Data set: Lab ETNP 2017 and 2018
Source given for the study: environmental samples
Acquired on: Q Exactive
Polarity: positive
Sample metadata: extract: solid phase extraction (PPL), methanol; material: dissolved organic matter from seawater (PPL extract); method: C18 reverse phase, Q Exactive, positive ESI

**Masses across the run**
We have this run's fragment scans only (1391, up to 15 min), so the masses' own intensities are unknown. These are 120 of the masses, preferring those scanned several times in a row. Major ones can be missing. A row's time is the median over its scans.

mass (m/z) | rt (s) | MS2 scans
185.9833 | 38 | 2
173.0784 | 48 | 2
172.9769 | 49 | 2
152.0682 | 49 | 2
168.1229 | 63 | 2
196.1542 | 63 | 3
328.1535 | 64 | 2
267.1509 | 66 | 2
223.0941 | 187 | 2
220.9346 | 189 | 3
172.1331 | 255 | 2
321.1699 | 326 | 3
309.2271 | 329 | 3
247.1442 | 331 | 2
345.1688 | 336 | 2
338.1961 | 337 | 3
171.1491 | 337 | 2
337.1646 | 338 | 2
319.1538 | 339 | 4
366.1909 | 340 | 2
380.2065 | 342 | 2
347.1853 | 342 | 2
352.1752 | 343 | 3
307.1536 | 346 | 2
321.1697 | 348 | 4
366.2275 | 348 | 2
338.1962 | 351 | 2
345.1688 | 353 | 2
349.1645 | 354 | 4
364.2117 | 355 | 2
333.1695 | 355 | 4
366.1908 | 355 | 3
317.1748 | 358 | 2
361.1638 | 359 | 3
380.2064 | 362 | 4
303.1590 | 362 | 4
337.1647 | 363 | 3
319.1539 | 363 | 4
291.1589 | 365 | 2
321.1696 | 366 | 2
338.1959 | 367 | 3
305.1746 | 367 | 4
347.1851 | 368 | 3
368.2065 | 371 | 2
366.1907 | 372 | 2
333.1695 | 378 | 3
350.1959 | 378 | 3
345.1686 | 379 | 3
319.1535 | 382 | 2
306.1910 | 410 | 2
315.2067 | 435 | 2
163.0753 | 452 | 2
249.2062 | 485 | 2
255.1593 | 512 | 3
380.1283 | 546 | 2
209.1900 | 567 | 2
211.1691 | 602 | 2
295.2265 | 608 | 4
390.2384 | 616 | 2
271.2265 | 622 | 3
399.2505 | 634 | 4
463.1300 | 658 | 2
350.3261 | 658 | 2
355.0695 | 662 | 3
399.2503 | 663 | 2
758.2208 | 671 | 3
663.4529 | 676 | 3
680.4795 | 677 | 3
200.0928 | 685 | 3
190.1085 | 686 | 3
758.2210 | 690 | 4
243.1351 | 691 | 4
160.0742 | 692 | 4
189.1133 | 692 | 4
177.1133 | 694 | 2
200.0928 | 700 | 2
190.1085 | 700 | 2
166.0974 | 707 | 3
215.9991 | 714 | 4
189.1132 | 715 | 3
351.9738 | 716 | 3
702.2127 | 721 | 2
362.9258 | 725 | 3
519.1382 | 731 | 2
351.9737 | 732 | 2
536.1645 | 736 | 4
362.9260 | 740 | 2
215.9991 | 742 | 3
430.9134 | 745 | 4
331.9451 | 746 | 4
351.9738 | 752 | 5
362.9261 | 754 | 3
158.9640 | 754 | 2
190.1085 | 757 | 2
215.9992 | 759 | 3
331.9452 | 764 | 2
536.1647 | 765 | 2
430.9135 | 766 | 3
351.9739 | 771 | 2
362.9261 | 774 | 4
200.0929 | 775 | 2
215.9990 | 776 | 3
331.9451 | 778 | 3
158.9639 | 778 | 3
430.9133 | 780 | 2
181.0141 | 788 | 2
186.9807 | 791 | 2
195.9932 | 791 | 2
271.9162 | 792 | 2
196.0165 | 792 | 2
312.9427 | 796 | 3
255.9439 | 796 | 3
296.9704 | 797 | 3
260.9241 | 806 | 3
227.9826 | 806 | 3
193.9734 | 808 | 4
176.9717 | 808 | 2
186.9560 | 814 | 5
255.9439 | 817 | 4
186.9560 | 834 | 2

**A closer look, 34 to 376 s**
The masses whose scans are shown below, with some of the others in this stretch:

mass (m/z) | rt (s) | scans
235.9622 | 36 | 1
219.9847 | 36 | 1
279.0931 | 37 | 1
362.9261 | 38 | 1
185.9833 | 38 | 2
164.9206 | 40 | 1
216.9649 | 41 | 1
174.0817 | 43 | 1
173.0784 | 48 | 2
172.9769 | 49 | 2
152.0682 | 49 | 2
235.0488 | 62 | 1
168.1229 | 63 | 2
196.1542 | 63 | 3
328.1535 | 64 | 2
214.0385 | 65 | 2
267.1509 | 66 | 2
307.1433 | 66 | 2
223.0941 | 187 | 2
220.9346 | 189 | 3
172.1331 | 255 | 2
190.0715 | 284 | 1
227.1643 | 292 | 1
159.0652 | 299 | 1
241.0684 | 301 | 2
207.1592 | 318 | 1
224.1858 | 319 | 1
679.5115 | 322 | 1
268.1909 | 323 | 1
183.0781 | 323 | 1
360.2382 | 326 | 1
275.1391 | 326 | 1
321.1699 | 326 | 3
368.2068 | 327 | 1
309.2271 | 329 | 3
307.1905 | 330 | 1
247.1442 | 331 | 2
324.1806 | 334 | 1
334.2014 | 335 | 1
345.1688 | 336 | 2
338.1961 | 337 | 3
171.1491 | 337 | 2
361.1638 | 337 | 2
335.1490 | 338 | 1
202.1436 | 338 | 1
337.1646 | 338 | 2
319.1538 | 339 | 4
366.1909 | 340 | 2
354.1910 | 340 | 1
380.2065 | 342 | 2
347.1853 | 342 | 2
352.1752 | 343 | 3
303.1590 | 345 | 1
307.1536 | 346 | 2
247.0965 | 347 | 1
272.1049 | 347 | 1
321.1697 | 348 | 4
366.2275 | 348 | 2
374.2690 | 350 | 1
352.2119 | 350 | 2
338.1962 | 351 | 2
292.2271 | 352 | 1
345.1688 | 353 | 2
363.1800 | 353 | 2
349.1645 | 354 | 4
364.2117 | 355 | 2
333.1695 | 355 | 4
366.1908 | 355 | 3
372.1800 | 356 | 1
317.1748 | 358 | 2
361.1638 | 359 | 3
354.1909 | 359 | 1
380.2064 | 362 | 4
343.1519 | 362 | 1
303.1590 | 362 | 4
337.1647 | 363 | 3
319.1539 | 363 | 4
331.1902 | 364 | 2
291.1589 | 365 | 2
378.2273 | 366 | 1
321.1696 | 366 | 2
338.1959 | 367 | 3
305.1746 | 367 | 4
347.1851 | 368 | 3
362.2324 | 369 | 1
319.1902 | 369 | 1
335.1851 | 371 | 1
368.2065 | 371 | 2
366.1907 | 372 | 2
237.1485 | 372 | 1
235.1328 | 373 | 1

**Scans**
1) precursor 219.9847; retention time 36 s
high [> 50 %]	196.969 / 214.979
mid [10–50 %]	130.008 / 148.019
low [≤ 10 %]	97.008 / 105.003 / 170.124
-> Likely inorganic or metal-containing ion. A better scan would help confirm this. Estimated probability 0.78.

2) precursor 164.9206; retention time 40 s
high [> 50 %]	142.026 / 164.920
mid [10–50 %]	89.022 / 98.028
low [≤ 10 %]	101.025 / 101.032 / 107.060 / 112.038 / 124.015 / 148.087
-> Formula: undetermined. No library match.

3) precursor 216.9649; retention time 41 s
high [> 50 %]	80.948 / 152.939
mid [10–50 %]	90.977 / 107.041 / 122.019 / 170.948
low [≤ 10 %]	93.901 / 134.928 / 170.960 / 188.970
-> Likely inorganic or metal-containing ion. Estimated probability 0.80.

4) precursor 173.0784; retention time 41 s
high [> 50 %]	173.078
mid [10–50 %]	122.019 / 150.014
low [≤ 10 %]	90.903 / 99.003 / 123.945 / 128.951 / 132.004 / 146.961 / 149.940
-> Ion formula C6H14NaO4+; adduct and structure open. This ion alone may not settle the call.

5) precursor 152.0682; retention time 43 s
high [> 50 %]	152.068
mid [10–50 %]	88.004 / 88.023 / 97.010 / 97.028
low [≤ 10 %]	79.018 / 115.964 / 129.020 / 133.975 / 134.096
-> Ion formula C6H11NNaO2+; adduct and structure open. This ion alone may not settle the call.

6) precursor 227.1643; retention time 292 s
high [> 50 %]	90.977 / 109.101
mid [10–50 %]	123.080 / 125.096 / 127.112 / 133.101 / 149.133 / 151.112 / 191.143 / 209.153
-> Neutral losses: H2O to 209.153, 2 H2O to 191.143. Likely formula C13H22O3 ([M+H]+, ion C13H23O3+). Estimated probability 0.89.
Possible structures for C13H22O3 [M+H]+ (probability): 19% 6,6-dimethyl-2,5,10-undecanetrione, CC(=O)CCCC(C)(C)C(=O)CCC(C)=O; 81% something else

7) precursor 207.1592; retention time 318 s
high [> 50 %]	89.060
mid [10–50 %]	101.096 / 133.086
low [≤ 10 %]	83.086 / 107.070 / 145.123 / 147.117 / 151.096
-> Ion formula C10H23O4+; adduct and structure open. Estimated probability 1.00.

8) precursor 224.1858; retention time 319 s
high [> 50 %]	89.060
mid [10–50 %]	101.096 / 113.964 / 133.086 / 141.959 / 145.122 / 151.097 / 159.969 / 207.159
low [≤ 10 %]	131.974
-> Triethylene glycol monobutyl ether, CCCCOCCOCCOCCO; C10H22O4, [M+NH4]+. No standard was run. Estimated probability 0.99. Likely class: Organooxygen compounds.
Possible structures for C10H22O4 [M+NH4]+ (probability): 99% Triethylene glycol monobutyl ether, CCCCOCCOCCOCCO; 1% something else

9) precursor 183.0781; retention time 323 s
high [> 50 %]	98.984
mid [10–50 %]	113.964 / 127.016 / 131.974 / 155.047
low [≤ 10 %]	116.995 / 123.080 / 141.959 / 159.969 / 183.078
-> Triethyl phosphate, CCOP(=O)(OCC)OCC; C6H15O4P, [M+H]+. No standard was run. Estimated probability 0.97.
Possible structures for C6H15O4P [M+H]+ (probability): 97% Triethyl phosphate, CCOP(=O)(OCC)OCC; 3% something else

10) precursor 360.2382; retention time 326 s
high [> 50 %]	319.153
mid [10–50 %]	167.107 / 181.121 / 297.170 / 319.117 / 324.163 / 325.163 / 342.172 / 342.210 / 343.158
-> Formula: undetermined. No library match.

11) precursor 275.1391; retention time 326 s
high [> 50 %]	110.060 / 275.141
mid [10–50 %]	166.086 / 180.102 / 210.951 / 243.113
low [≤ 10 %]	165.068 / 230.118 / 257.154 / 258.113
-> Ion formula C15H19N2O3+; adduct and structure open. Estimated probability 0.99.

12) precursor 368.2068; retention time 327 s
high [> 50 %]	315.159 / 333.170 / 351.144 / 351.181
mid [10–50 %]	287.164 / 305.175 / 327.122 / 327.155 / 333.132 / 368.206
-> Likely formula C19H26O6 ([M+NH4]+, ion C19H30NO6+). Estimated probability 0.96.

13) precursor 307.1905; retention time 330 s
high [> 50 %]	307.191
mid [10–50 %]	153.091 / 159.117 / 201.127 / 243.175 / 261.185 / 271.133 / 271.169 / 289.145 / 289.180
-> Ion formula C18H27O4+; adduct and structure open. Estimated probability 0.99.

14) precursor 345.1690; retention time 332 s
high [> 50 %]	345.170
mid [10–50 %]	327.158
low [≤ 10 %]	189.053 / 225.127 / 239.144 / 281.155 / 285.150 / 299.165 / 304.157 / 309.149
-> Ion formula C20H25O5+; adduct and structure open. Estimated probability 0.99.

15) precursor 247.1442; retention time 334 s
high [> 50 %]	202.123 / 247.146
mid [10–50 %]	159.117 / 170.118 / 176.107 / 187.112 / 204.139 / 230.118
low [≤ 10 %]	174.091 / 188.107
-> Assigned ions: 230.118 C14H16NO2+, 202.123 C13H16NO+, 176.107 C11H14NO+, 170.118 C9H16NO2+. Ion formula C14H19N2O2+; adduct and structure open. Estimated probability 0.99.

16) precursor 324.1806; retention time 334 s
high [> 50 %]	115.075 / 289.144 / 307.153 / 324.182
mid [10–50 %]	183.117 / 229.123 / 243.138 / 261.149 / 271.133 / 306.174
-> Ion formula C17H26NO5+; adduct and structure open. Estimated probability 1.00.

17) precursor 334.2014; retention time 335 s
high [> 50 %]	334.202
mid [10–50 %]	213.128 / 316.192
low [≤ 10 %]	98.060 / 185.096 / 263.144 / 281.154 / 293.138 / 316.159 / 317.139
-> Ion formula C19H28NO4+; adduct and structure open. Estimated probability 0.97.

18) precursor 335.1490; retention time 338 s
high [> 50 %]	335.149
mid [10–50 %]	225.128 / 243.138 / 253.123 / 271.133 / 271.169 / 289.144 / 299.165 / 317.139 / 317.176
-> Assigned ions: 317.139 C18H21O5+, 289.144 C17H21O4+, 271.133 C17H19O3+, 243.138 C16H19O2+. Likely formula C18H22O6 ([M+H]+, ion C18H23O6+). Estimated probability 0.74.

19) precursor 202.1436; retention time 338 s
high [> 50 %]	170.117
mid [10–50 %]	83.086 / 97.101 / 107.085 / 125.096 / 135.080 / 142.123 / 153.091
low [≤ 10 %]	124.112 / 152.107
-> Ion formula C10H20NO3+; adduct and structure open. Estimated probability 1.00.

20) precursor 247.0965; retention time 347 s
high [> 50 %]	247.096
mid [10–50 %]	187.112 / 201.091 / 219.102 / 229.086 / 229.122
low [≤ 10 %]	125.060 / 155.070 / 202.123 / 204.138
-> Ion formula C14H15O4+; adduct and structure open. Estimated probability 1.00.

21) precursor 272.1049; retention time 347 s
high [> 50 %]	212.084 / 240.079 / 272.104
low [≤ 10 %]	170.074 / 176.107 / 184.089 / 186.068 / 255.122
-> Neutral losses: CH4O to 240.079, C2H4O2 to 212.084. Best ion formula, uncertain: C13H19ClNO3+. Estimated probability 0.67.

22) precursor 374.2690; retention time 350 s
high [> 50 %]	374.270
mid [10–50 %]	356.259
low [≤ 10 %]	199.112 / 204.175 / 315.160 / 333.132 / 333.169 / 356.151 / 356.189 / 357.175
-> Assigned product ions: 356.259 C23H34NO2+, 204.175 C14H22N+, 199.112 C14H15O+. Ion formula C23H36NO3+; adduct and structure open. Estimated probability 0.95.

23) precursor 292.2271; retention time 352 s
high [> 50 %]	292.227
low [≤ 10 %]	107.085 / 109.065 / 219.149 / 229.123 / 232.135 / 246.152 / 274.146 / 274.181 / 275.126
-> Best ion formula, uncertain: C18H30NO2+.

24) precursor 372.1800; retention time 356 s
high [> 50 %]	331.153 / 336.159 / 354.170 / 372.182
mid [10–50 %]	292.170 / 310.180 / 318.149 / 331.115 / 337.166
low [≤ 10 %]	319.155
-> Ion formula C21H26NO5+; adduct and structure open. Estimated probability 1.00.

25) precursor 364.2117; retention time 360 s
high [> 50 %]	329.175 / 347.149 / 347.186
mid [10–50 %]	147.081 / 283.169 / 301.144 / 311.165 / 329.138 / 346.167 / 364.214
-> Neutral losses: NH3 to 347.186, H2O + NH3 to 329.175. Likely formula C20H26O5 ([M+NH4]+, ion C20H30NO5+). Estimated probability 0.94.

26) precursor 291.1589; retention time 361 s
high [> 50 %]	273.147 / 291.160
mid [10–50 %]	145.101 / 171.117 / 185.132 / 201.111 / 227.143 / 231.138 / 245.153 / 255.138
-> Neutral losses: 2 H2O to 255.138, CH2O2 to 245.153, C2H4O2 to 231.138, CH2O2 + H2O to 227.143. Fragment formulas: 255.138 C17H19O2+, 245.153 C16H21O2+, 231.138 C15H19O2+, 227.143 C16H19O+, 201.111 C10H17O4+, 185.132 C14H17+. Ion formula C17H23O4+; adduct and structure open. May be an in-source fragment. Estimated probability 1.00.

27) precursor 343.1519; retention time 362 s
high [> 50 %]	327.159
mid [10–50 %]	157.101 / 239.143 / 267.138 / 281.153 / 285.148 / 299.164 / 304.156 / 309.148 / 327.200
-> Likely formula C18H24O5 ([M+Na]+, ion C18H24NaO5+). This ion alone may not settle the call. Estimated probability 0.71.

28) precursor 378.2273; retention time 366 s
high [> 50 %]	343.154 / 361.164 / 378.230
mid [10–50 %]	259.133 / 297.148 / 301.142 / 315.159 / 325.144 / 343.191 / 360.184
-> Neutral losses: H2O + NH3 to 343.191. Likely formula C21H28O5 ([M+NH4]+, ion C21H32NO5+).

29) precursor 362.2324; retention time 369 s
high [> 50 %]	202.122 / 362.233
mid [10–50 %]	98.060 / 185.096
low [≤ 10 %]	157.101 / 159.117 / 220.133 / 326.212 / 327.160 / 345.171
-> Fragments: 202.122 C13H16NO+, 185.096 C13H13O+, 98.060 C5H8NO+. Ion formula C21H32NO4+; adduct and structure open. Estimated probability 0.99.

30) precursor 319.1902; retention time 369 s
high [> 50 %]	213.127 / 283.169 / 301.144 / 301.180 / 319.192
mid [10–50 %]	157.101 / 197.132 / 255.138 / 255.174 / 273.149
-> Ion formula C19H27O4+; adduct and structure open. Estimated probability 0.99.

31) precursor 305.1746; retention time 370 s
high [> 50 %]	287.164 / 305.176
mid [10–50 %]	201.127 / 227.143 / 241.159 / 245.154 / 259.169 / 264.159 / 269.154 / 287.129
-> Peaks explained: 287.164 C18H23O3+, 269.154 C18H21O2+, 259.169 C17H23O2+, 245.154 C16H21O2+. Ion formula C18H25O4+; adduct and structure open. Estimated probability 1.00.

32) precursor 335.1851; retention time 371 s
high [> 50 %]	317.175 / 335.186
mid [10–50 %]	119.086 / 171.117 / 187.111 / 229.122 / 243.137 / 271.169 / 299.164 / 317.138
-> Ion formula C19H27O5+; adduct and structure open. Estimated probability 1.00.

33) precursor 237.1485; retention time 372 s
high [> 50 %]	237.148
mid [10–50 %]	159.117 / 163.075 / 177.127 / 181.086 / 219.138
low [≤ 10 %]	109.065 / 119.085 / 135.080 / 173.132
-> Assigned product ions: 181.086 C10H13O3+, 159.117 C12H15+. Likely formula C14H20O3 ([M+H]+, ion C14H21O3+). Estimated probability 0.90.

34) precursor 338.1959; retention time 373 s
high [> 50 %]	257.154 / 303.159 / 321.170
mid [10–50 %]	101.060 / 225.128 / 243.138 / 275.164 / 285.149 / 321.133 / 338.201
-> Comes out with scan 27, and the two masses fit one molecule, C18H24O5, as [M+Na]+ there and [M+NH4]+ here. So this ion is probably C18H28NO5+.

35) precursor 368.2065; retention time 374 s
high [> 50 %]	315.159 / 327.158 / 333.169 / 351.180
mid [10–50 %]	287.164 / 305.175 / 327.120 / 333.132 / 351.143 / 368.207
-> Likely formula C19H26O6 ([M+NH4]+, ion C19H30NO6+). Estimated probability 0.94.

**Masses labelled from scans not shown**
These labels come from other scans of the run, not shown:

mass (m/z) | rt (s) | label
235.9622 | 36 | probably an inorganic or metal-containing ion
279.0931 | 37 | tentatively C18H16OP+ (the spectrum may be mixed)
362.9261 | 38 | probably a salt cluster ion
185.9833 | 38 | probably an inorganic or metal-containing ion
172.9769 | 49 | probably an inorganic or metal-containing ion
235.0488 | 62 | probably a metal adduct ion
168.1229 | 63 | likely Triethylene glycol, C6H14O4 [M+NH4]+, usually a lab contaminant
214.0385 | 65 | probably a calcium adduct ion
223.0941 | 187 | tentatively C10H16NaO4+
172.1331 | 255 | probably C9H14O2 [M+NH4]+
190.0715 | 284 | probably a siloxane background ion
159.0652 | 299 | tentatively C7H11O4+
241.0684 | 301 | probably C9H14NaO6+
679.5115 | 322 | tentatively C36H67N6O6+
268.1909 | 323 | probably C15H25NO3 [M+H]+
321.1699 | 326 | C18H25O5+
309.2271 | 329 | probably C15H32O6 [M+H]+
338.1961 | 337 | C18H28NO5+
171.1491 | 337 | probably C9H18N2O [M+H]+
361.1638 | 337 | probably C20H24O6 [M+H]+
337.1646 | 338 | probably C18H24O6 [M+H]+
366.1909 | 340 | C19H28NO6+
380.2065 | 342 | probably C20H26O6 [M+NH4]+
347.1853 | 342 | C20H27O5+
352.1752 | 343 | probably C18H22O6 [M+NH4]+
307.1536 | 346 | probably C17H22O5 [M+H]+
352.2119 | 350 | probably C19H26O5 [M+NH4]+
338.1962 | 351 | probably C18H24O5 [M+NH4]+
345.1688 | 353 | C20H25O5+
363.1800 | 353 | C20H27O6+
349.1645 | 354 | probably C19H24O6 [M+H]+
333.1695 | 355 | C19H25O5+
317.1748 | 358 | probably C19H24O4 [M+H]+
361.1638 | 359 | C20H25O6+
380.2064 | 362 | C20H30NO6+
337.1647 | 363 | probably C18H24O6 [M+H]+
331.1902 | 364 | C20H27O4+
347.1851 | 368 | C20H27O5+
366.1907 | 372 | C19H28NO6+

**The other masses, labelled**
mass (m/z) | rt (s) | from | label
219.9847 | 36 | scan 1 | probably an inorganic or metal-containing ion
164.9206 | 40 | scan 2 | unlabelled
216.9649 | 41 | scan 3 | probably an inorganic or metal-containing ion
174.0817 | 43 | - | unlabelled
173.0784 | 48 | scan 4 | probably C6H14NaO4+
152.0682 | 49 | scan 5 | probably C6H11NNaO2+
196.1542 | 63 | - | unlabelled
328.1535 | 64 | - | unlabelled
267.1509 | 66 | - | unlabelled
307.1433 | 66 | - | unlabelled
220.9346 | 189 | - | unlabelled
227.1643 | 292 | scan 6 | probably C13H22O3 [M+H]+
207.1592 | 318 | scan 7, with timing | probably [M+H]+ of the molecule that gives 224.1858 (Triethylene glycol monobutyl ether), usually a lab contaminant
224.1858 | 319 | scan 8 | Triethylene glycol monobutyl ether, C10H22O4 [M+NH4]+, usually a lab contaminant
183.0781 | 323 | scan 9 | Triethyl phosphate, C6H15O4P [M+H]+, usually a lab contaminant
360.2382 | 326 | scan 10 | unlabelled
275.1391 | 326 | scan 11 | C15H19N2O3+
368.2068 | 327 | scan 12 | probably C19H26O6 [M+NH4]+
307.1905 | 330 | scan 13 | C18H27O4+
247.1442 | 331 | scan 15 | C14H19N2O2+
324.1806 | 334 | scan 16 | C17H26NO5+
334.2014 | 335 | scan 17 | C19H28NO4+
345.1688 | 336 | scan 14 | C20H25O5+
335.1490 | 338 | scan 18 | probably C18H22O6 [M+H]+
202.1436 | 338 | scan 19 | C10H20NO3+
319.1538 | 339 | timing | probably [M+H-H2O]+ of the molecule that gives 337.1646 (C18H24O6)
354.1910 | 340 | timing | probably [M+NH4]+ of the molecule that gives 337.1646 (C18H24O6)
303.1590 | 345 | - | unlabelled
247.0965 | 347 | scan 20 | C14H15O4+
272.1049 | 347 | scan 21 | tentatively C13H19ClNO3+
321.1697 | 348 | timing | probably [M+H]+ of the molecule that gives 338.1962 (C18H24O5)
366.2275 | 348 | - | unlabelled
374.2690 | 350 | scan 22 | C23H36NO3+
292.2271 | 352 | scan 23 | tentatively C18H30NO2+
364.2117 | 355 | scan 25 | probably C20H26O5 [M+NH4]+
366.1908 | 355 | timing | probably [M+NH4]+ of the molecule that gives 349.1645 (C19H24O6)
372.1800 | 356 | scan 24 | C21H26NO5+
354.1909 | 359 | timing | probably [M+NH4]+ of the molecule that gives 337.1647 (C18H24O6)
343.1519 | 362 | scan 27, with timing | probably [M+Na]+ of the molecule that gives 338.1959 (C18H24O5)
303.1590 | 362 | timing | probably [M+H-H2O]+ of the molecule that gives 338.1959 (C18H24O5)
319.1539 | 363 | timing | probably [M+H-H2O]+ of the molecule that gives 337.1647 (C18H24O6)
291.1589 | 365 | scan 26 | C17H23O4+
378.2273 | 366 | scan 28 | probably C21H28O5 [M+NH4]+
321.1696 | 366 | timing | probably [M+H]+ of the molecule that gives 338.1959 (C18H24O5)
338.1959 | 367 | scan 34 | probably C18H24O5 [M+NH4]+
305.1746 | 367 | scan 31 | C18H25O4+
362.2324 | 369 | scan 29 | C21H32NO4+
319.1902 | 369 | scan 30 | C19H27O4+
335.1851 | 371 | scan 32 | C19H27O5+
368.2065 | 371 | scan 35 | probably C19H26O6 [M+NH4]+
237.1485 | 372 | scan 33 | probably C14H20O3 [M+H]+
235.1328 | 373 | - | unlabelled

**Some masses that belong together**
- At 319 s, 2 masses probably come from one molecule, Triethylene glycol monobutyl ether (C10H22O4), usually a lab contaminant: 224.1858 [M+NH4]+ and 207.1592 [M+H]+.
- At 338 s, 3 masses probably come from one molecule, C18H24O6: 337.1646 [M+H]+, 354.1910 [M+NH4]+ and 319.1538 [M+H-H2O]+.
- At 351 s, 2 masses probably come from one molecule, C18H24O5: 338.1962 [M+NH4]+ and 321.1697 [M+H]+.
- At 354 s, 2 masses probably come from one molecule, C19H24O6: 349.1645 [M+H]+ and 366.1908 [M+NH4]+.
- At 363 s, 3 masses probably come from one molecule, C18H24O6: 337.1647 [M+H]+, 354.1909 [M+NH4]+ and 319.1539 [M+H-H2O]+.
- At 367 s, 4 masses probably come from one molecule, C18H24O5: 338.1959 [M+NH4]+, 321.1696 [M+H]+, 343.1519 [M+Na]+ and 303.1590 [M+H-H2O]+.